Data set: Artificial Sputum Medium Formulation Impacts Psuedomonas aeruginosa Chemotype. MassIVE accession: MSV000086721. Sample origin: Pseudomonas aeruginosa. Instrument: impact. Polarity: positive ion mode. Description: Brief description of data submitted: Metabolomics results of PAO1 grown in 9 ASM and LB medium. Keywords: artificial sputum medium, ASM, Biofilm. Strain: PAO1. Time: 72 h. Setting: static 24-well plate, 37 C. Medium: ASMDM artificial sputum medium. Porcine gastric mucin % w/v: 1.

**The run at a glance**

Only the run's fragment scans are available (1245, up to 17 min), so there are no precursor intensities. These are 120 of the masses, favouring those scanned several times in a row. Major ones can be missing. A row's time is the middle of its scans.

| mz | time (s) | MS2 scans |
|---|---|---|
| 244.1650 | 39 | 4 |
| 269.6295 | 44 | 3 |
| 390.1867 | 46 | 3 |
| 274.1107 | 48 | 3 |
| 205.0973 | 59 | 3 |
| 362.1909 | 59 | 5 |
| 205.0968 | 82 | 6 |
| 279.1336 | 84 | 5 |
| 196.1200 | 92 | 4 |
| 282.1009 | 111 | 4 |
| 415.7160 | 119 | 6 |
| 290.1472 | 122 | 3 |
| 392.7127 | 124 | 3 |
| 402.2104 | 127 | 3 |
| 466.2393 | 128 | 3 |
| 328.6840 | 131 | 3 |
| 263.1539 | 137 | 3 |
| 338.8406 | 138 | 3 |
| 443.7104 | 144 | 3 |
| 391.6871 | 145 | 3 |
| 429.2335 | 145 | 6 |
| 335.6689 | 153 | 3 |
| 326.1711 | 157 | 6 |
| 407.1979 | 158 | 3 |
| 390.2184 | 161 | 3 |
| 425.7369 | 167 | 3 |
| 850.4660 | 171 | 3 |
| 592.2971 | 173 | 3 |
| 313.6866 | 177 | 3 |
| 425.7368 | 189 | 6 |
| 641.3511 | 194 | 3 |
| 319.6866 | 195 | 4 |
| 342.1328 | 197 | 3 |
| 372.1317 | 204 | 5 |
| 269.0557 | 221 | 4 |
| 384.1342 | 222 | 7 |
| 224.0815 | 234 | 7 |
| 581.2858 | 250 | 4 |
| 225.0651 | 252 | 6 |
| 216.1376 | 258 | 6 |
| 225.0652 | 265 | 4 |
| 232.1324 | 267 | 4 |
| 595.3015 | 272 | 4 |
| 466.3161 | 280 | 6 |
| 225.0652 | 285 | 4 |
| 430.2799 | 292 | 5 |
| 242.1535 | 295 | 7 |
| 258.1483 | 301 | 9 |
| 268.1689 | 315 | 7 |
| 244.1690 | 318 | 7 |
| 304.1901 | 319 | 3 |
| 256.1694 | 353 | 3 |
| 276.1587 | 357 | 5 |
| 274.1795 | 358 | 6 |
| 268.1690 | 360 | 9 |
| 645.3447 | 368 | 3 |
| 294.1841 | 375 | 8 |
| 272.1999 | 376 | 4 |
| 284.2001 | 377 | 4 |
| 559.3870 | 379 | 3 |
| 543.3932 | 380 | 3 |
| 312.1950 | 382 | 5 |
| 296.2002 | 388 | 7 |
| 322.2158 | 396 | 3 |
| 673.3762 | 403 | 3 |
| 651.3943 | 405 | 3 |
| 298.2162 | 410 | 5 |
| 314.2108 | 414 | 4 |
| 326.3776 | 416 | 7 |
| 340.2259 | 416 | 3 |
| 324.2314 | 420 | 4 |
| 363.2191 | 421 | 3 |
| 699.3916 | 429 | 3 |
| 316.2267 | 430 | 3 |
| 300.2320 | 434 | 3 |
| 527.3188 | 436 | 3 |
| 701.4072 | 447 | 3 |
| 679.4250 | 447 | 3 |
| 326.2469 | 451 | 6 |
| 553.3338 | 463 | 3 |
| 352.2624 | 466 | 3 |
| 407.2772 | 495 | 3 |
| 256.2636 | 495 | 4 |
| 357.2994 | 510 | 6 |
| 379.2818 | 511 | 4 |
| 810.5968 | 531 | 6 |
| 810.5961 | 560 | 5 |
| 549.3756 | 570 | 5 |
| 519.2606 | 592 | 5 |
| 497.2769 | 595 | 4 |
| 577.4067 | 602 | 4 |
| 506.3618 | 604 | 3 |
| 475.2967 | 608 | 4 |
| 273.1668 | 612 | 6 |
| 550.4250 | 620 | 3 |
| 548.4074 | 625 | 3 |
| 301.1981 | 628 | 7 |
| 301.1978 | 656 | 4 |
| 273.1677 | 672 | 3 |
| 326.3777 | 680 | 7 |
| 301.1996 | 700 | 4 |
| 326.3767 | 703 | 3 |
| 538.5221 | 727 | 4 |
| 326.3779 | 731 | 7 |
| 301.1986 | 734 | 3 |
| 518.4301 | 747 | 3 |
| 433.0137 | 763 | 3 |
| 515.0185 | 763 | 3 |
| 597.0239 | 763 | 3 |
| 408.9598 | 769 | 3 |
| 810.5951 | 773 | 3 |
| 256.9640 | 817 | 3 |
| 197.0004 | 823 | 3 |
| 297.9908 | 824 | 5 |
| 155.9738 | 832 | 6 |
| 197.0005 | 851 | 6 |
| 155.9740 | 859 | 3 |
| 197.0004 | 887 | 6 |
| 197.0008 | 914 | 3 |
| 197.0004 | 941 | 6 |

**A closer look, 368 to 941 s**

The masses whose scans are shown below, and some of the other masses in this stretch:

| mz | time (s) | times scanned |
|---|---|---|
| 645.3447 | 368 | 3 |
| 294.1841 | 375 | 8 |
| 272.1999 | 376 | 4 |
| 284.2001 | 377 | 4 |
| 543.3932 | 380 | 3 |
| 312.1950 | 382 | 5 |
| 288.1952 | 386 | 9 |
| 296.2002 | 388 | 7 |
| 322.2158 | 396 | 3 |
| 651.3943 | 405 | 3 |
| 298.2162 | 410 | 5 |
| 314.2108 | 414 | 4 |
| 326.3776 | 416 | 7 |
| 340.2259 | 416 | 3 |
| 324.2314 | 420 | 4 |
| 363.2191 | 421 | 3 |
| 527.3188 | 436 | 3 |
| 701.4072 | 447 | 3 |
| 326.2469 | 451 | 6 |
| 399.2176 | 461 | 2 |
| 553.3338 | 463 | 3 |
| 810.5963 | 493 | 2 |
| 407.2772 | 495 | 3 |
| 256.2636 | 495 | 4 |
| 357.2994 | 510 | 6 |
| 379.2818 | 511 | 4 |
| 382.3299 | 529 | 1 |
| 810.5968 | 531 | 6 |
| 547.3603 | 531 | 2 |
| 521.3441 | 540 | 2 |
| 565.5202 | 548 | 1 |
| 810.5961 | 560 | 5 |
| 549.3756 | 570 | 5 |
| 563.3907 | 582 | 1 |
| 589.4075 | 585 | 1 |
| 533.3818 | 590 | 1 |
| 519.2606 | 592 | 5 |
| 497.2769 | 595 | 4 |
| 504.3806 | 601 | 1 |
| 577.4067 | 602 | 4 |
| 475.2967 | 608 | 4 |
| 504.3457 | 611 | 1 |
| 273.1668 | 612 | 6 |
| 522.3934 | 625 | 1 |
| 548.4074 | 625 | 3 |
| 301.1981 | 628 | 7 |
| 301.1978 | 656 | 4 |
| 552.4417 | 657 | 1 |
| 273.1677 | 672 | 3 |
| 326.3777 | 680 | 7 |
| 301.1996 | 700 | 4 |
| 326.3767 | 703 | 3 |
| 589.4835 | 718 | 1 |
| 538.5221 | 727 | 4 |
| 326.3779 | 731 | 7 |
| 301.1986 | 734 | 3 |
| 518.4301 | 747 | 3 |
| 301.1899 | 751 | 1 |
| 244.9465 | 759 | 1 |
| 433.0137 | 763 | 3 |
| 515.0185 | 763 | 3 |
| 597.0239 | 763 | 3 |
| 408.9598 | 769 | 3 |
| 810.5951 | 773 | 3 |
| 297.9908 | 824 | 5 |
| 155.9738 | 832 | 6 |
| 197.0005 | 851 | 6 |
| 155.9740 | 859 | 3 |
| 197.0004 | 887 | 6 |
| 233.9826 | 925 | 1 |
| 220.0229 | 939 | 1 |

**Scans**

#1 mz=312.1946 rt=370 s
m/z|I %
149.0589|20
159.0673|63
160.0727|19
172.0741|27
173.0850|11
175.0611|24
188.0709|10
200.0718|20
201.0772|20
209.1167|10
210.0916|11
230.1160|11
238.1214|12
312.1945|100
C20H26NO2+; most likely C20H25NO2 as [M+H]+. No structure assigned.
Candidates for C20H25NO2 [M+H]+, with the chance of each: CJ-13, CC(C)=CCCC(C)=CC(O)c1cc(=O)c2ccccc2n1C (45%); CCCCC=CC=CCCCc1cc(O)c2ccccc2[n+]1[O-] (in silico) (3%); not listed (52%)
Fragment ions: 149.0589 C9H9O2+; 159.0673 C10H9NO+•; 172.0741 C11H10NO+; 175.0611 C10H9NO2+•; 188.0709 C11H10NO2+; 201.0772 C12H11NO2+•; 210.0916 C14H12NO+; 230.1160 C14H16NO2+ loss of C6H10; 238.1214 C16H16NO+ loss of C4H10O; 312.1945 C20H26NO2+ (precursor)

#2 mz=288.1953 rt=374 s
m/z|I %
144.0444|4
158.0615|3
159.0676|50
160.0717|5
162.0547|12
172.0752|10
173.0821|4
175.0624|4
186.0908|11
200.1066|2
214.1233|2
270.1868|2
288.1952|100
Level 3: related to the [M+H]+ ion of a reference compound, CCCCCCCCCc1c(C)c(O)c2ccccc2[n+]1[O-], with -CH2 (-14.0157 Da). That gives C18H25NO2 ([M+H]+). Reads as one CH2 fewer (demethylated form or lower homolog). The formula is firmer than the structure.
Fragment ions: 144.0444 C9H6NO+; 159.0676 C10H9NO+•; 162.0547 C9H8NO2+; 172.0752 C11H10NO+; 186.0908 C12H12NO+; 200.1066 C13H14NO+ loss of C5H12O; 288.1952 C18H26NO2+ (precursor)

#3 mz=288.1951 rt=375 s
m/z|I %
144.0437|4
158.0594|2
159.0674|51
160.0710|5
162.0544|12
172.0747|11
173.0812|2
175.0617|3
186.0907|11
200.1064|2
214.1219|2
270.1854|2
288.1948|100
Composition C18H26NO2+; not identified further. Class: Quinolines and derivatives.
Fragment ions: 144.0437 C9H6NO+; 158.0594 C10H8NO+; 159.0674 C10H9NO+•; 162.0544 C9H8NO2+; 172.0747 C11H10NO+; 186.0907 C12H12NO+; 270.1854 C18H24NO+ loss of H2O; 288.1948 C18H26NO2+ (precursor)

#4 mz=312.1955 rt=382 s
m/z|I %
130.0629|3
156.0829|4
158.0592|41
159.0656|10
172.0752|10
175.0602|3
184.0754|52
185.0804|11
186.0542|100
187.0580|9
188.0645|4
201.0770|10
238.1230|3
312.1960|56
Level 4: C20H25NO2 | [M+H]+.
Fragment ions: 158.0592 C10H8NO+; 172.0752 C11H10NO+; 184.0754 C12H10NO+; 186.0542 C11H8NO2+; 312.1960 C20H26NO2+ (precursor)

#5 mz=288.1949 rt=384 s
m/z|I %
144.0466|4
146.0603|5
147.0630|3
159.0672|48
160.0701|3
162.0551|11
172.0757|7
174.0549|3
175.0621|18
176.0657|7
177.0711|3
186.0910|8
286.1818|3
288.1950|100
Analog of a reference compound (CCCCCCCCCc1c(C)c(O)c2ccccc2[n+]1[O-]); mass difference -14.0157, -CH2. Ion C18H26NO2+, neutral C18H25NO2. Treat the relationship as a lead only.
Fragment ions: 146.0603 C9H8NO+; 159.0672 C10H9NO+•; 162.0551 C9H8NO2+; 172.0757 C11H10NO+; 175.0621 C10H9NO2+•; 186.0910 C12H12NO+; 288.1950 C18H26NO2+ (precursor)

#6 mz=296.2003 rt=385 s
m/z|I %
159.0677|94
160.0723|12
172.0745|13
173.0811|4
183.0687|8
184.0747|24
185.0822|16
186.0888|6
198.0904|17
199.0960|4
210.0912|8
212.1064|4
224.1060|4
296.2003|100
Composition C20H26NO+; not identified further. Class: Quinolines and derivatives.
Fragment ions: 159.0677 C10H9NO+•; 172.0745 C11H10NO+; 184.0747 C12H10NO+; 185.0822 C12H11NO+•; 198.0904 C13H12NO+ loss of C7H14; 210.0912 C14H12NO+ loss of C6H14; 224.1060 C15H14NO+ loss of C5H12; 296.2003 C20H26NO+ (precursor)

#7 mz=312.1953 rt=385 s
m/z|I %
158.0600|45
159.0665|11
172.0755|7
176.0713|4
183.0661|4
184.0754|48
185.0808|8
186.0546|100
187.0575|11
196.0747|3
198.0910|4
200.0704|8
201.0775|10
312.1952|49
Formula C20H25NO2 ([M+H]+), rings plus double bonds: 9. No structure assigned.
Fragment ions: 158.0600 C10H8NO+; 159.0665 C10H9NO+•; 172.0755 C11H10NO+; 184.0754 C12H10NO+; 186.0546 C11H8NO2+; 200.0704 C12H10NO2+; 312.1952 C20H26NO2+ (precursor)

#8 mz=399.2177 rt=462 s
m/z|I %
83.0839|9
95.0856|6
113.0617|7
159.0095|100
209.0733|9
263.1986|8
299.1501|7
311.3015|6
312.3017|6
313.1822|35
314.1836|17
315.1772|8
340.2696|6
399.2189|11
Tentative composition C24H31O5+. This scan alone may not settle the call. Some main peaks are unassigned, so the spectrum may be mixed.

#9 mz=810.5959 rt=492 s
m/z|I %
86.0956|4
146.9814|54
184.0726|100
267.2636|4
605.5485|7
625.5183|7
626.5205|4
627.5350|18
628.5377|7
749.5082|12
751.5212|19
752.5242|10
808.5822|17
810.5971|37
C46H85NO8P+; most likely C46H84NO8P as [M+H]+. No structure assigned. Class: Glycerophospholipids. This scan alone may not settle the call.
Fragment ions: 86.0956 C5H12N+; 184.0726 C5H15NO4P+; 605.5485 C39H73O4+; 626.5205 C37H73NO4P+; 751.5212 C43H76O8P+ loss of C3H9N; 752.5242 C42H75NO8P+ loss of C4H10; 810.5971 C46H85NO8P+ (precursor)

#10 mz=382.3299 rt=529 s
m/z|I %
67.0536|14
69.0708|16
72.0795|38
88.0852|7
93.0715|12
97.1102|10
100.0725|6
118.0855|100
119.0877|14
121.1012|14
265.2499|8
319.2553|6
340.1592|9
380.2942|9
C23H44NO3+; most likely C23H43NO3 as [M+H]+. No structure assigned. Class: Carboxylic acids and derivatives.
Fragment ions: 67.0536 C5H7+; 72.0795 C4H10N+; 118.0855 C5H12NO2+; 121.1012 C9H13+; 265.2499 C18H33O+

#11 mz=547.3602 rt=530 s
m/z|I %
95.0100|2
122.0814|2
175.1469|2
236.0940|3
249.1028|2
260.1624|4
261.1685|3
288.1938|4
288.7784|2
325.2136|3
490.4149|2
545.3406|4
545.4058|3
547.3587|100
Composition C30H52NaO7+; not identified further. Another ion of the same compound would help confirm this.

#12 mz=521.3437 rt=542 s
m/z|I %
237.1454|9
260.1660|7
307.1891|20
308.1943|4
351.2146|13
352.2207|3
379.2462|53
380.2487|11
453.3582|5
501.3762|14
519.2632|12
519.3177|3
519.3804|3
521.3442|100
Formula candidates: C28H50NaO7+ 0.12.

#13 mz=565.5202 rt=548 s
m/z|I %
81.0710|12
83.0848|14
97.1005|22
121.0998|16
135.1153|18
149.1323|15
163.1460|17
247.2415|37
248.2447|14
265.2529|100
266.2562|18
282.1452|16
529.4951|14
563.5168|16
Tentative composition C36H69O4+. Class: Fatty Acyls.
Fragment ions: 83.0848 C6H11+; 97.1005 C7H13+; 121.0998 C9H13+; 135.1153 C10H15+; 149.1323 C11H17+; 247.2415 C18H31+; 265.2529 C18H33O+; 529.4951 C36H65O2+ loss of 2 H2O

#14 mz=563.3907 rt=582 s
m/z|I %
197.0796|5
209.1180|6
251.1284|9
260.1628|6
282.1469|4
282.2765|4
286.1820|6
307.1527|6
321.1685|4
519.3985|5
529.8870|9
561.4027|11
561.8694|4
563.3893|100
Mass differences fit CO2 to 519.3985.

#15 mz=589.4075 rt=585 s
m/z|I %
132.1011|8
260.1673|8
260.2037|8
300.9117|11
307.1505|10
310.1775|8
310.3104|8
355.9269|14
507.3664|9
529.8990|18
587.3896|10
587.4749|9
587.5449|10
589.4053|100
Tentative composition C35H57O7+. This scan alone may not settle the call.

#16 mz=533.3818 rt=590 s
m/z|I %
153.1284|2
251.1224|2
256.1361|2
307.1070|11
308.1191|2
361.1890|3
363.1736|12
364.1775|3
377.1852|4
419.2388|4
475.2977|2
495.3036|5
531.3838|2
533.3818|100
Unassigned.

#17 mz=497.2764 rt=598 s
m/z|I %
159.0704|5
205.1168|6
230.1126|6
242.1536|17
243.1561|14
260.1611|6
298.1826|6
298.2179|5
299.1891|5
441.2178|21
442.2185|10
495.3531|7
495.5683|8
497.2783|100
C24H41N4O5S+; most likely C24H40N4O5S as [M+H]+. No structure assigned. This scan alone may not settle the call.
Candidates for C24H40N4O5S [M+H]+, with the chance of each: Cc1c(C)c(S(=O)(=O)NC(N)=NCCCC(N)C(=O)OC(C)(C)C)c(C)c2c1OC(C)(C)CC2 (34%); not listed (66%)
Fragment ions: 205.1168 C8H17N2O4+; 230.1126 C9H16N3O4+; 242.1536 C16H20NO+; 298.1826 C16H28NO2S+; 298.2179 C17H32NOS+; 299.1891 C14H27N4OS+; 441.2178 C20H33N4O5S+ loss of C4H8; 497.2783 C24H41N4O5S+ (precursor)

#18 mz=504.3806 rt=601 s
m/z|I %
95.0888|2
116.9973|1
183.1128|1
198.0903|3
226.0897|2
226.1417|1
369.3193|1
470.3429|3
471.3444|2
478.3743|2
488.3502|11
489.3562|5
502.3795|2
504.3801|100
No confident match or formula.

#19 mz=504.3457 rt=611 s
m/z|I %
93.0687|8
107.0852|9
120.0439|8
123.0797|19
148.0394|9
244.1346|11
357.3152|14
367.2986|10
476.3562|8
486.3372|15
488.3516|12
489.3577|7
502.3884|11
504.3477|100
Mass differences fit H2O to 486.3372. Small ions: 107.0852 C8H11+.

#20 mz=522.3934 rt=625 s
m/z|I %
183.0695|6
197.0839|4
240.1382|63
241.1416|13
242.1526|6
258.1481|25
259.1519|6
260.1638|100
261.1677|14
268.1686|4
Formula candidates: C27H57NO6P+ 0.11.

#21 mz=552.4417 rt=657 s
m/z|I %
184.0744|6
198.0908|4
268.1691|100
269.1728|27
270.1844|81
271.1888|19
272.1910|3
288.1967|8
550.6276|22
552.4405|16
Tentative composition C36H58NO3+.
Fragment ions: 268.1691 C18H22NO+; 270.1844 C18H24NO+; 552.4405 C36H58NO3+ (precursor)

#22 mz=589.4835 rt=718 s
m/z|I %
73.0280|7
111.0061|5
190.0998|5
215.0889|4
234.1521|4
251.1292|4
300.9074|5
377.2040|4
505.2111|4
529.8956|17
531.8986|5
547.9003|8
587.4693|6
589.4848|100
Tentative composition C37H65O5+. This scan alone may not settle the call.

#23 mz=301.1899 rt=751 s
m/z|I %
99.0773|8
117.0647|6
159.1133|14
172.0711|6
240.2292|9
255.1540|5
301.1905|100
Tentative composition C18H25N2O2+.

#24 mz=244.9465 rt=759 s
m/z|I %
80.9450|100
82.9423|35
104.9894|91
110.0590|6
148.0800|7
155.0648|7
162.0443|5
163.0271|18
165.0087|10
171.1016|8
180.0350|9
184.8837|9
Reads as inorganic or metal-containing ion.

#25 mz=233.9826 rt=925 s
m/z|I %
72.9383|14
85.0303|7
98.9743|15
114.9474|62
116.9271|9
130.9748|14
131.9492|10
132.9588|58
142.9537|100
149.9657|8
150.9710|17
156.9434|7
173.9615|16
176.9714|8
Reads as inorganic or metal-containing ion.

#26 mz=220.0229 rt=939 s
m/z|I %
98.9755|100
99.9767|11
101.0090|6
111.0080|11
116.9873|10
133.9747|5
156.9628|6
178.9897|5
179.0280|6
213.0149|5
Reads as inorganic or metal-containing ion. This scan alone may not settle the call.

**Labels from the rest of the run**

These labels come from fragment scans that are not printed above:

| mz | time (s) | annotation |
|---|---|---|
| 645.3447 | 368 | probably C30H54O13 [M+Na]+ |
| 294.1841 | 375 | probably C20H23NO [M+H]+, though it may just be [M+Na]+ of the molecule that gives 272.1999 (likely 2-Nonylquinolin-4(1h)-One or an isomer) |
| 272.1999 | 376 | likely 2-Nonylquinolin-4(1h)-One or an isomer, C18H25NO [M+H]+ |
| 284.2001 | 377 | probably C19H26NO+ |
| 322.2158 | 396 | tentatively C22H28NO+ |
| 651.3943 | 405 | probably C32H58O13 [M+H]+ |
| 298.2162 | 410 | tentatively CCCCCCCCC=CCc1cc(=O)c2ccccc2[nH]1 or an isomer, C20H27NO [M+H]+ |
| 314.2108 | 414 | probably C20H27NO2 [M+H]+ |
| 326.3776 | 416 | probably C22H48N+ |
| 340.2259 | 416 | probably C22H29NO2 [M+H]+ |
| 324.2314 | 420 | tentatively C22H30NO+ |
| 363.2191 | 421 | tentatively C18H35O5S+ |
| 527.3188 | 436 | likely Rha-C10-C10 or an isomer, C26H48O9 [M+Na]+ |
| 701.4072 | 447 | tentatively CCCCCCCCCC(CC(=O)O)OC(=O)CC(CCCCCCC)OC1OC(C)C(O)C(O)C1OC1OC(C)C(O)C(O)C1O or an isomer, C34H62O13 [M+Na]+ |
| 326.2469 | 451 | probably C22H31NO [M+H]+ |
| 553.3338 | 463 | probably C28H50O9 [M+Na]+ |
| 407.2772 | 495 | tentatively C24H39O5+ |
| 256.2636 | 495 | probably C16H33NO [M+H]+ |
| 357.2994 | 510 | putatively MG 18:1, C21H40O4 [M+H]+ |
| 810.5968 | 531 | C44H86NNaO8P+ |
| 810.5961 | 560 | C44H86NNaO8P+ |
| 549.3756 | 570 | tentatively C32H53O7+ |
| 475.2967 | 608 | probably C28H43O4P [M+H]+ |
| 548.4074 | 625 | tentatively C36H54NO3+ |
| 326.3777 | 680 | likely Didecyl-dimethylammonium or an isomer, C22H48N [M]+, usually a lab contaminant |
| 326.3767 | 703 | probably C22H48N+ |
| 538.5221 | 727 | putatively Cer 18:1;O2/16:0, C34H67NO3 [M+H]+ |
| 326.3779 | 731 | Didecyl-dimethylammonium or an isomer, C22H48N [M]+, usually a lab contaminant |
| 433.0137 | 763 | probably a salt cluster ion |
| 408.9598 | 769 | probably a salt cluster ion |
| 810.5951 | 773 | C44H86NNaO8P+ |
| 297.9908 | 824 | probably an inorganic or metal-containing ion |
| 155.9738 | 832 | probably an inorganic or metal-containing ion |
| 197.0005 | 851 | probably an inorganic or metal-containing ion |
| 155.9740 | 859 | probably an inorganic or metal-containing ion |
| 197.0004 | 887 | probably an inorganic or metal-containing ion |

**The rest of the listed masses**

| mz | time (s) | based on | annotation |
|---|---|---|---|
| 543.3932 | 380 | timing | probably [2M+H]+ of the molecule that gives 272.1999 (likely 2-Nonylquinolin-4(1h)-One or an isomer) |
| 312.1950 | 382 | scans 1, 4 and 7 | probably C20H25NO2 [M+H]+ |
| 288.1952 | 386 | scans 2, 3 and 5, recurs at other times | probably C18H25NO2 [M+H]+ (perhaps background, or a peak's tail) |
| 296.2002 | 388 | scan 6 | C20H26NO+ |
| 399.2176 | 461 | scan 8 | tentatively C24H31O5+ (the spectrum may be mixed) |
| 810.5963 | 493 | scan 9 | probably C46H84NO8P [M+H]+ |
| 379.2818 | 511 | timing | probably [M+Na]+ of the molecule that gives 357.2994 (putatively MG 18:1) |
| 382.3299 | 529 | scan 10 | probably C23H43NO3 [M+H]+ |
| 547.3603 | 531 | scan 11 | probably C30H52NaO7+ |
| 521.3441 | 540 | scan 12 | no label |
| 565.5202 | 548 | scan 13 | tentatively C36H69O4+ |
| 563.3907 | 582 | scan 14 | no label |
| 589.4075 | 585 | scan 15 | tentatively C35H57O7+ |
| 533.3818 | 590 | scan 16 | no label |
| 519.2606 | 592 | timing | probably [M+Na]+ of the molecule that gives 497.2769 (C24H40N4O5S) |
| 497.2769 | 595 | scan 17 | probably C24H40N4O5S [M+H]+ |
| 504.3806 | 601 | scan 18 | no label |
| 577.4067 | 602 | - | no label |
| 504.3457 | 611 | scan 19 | no label |
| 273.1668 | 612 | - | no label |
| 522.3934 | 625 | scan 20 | no label |
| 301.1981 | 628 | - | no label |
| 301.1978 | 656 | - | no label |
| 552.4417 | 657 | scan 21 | tentatively C36H58NO3+ |
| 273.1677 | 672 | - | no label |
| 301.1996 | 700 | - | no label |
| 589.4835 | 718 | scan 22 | tentatively C37H65O5+ |
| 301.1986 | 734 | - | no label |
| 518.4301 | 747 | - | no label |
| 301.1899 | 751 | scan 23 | tentatively C18H25N2O2+ |
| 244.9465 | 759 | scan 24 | probably an inorganic or metal-containing ion |
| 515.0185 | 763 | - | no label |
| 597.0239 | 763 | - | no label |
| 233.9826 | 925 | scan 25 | probably an inorganic or metal-containing ion |
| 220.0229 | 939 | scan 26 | probably an inorganic or metal-containing ion |

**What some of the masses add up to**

- At 376 s, 2 masses probably come from one molecule, likely 2-Nonylquinolin-4(1h)-One or an isomer (C18H25NO): 272.1999 [M+H]+ and 543.3932 [2M+H]+.
- At 510 s, 2 masses probably come from one molecule, putatively MG 18:1 (C21H40O4): 357.2994 [M+H]+ and 379.2818 [M+Na]+.
- At 595 s, 2 masses probably come from one molecule, C24H40N4O5S: 497.2769 [M+H]+ and 519.2606 [M+Na]+.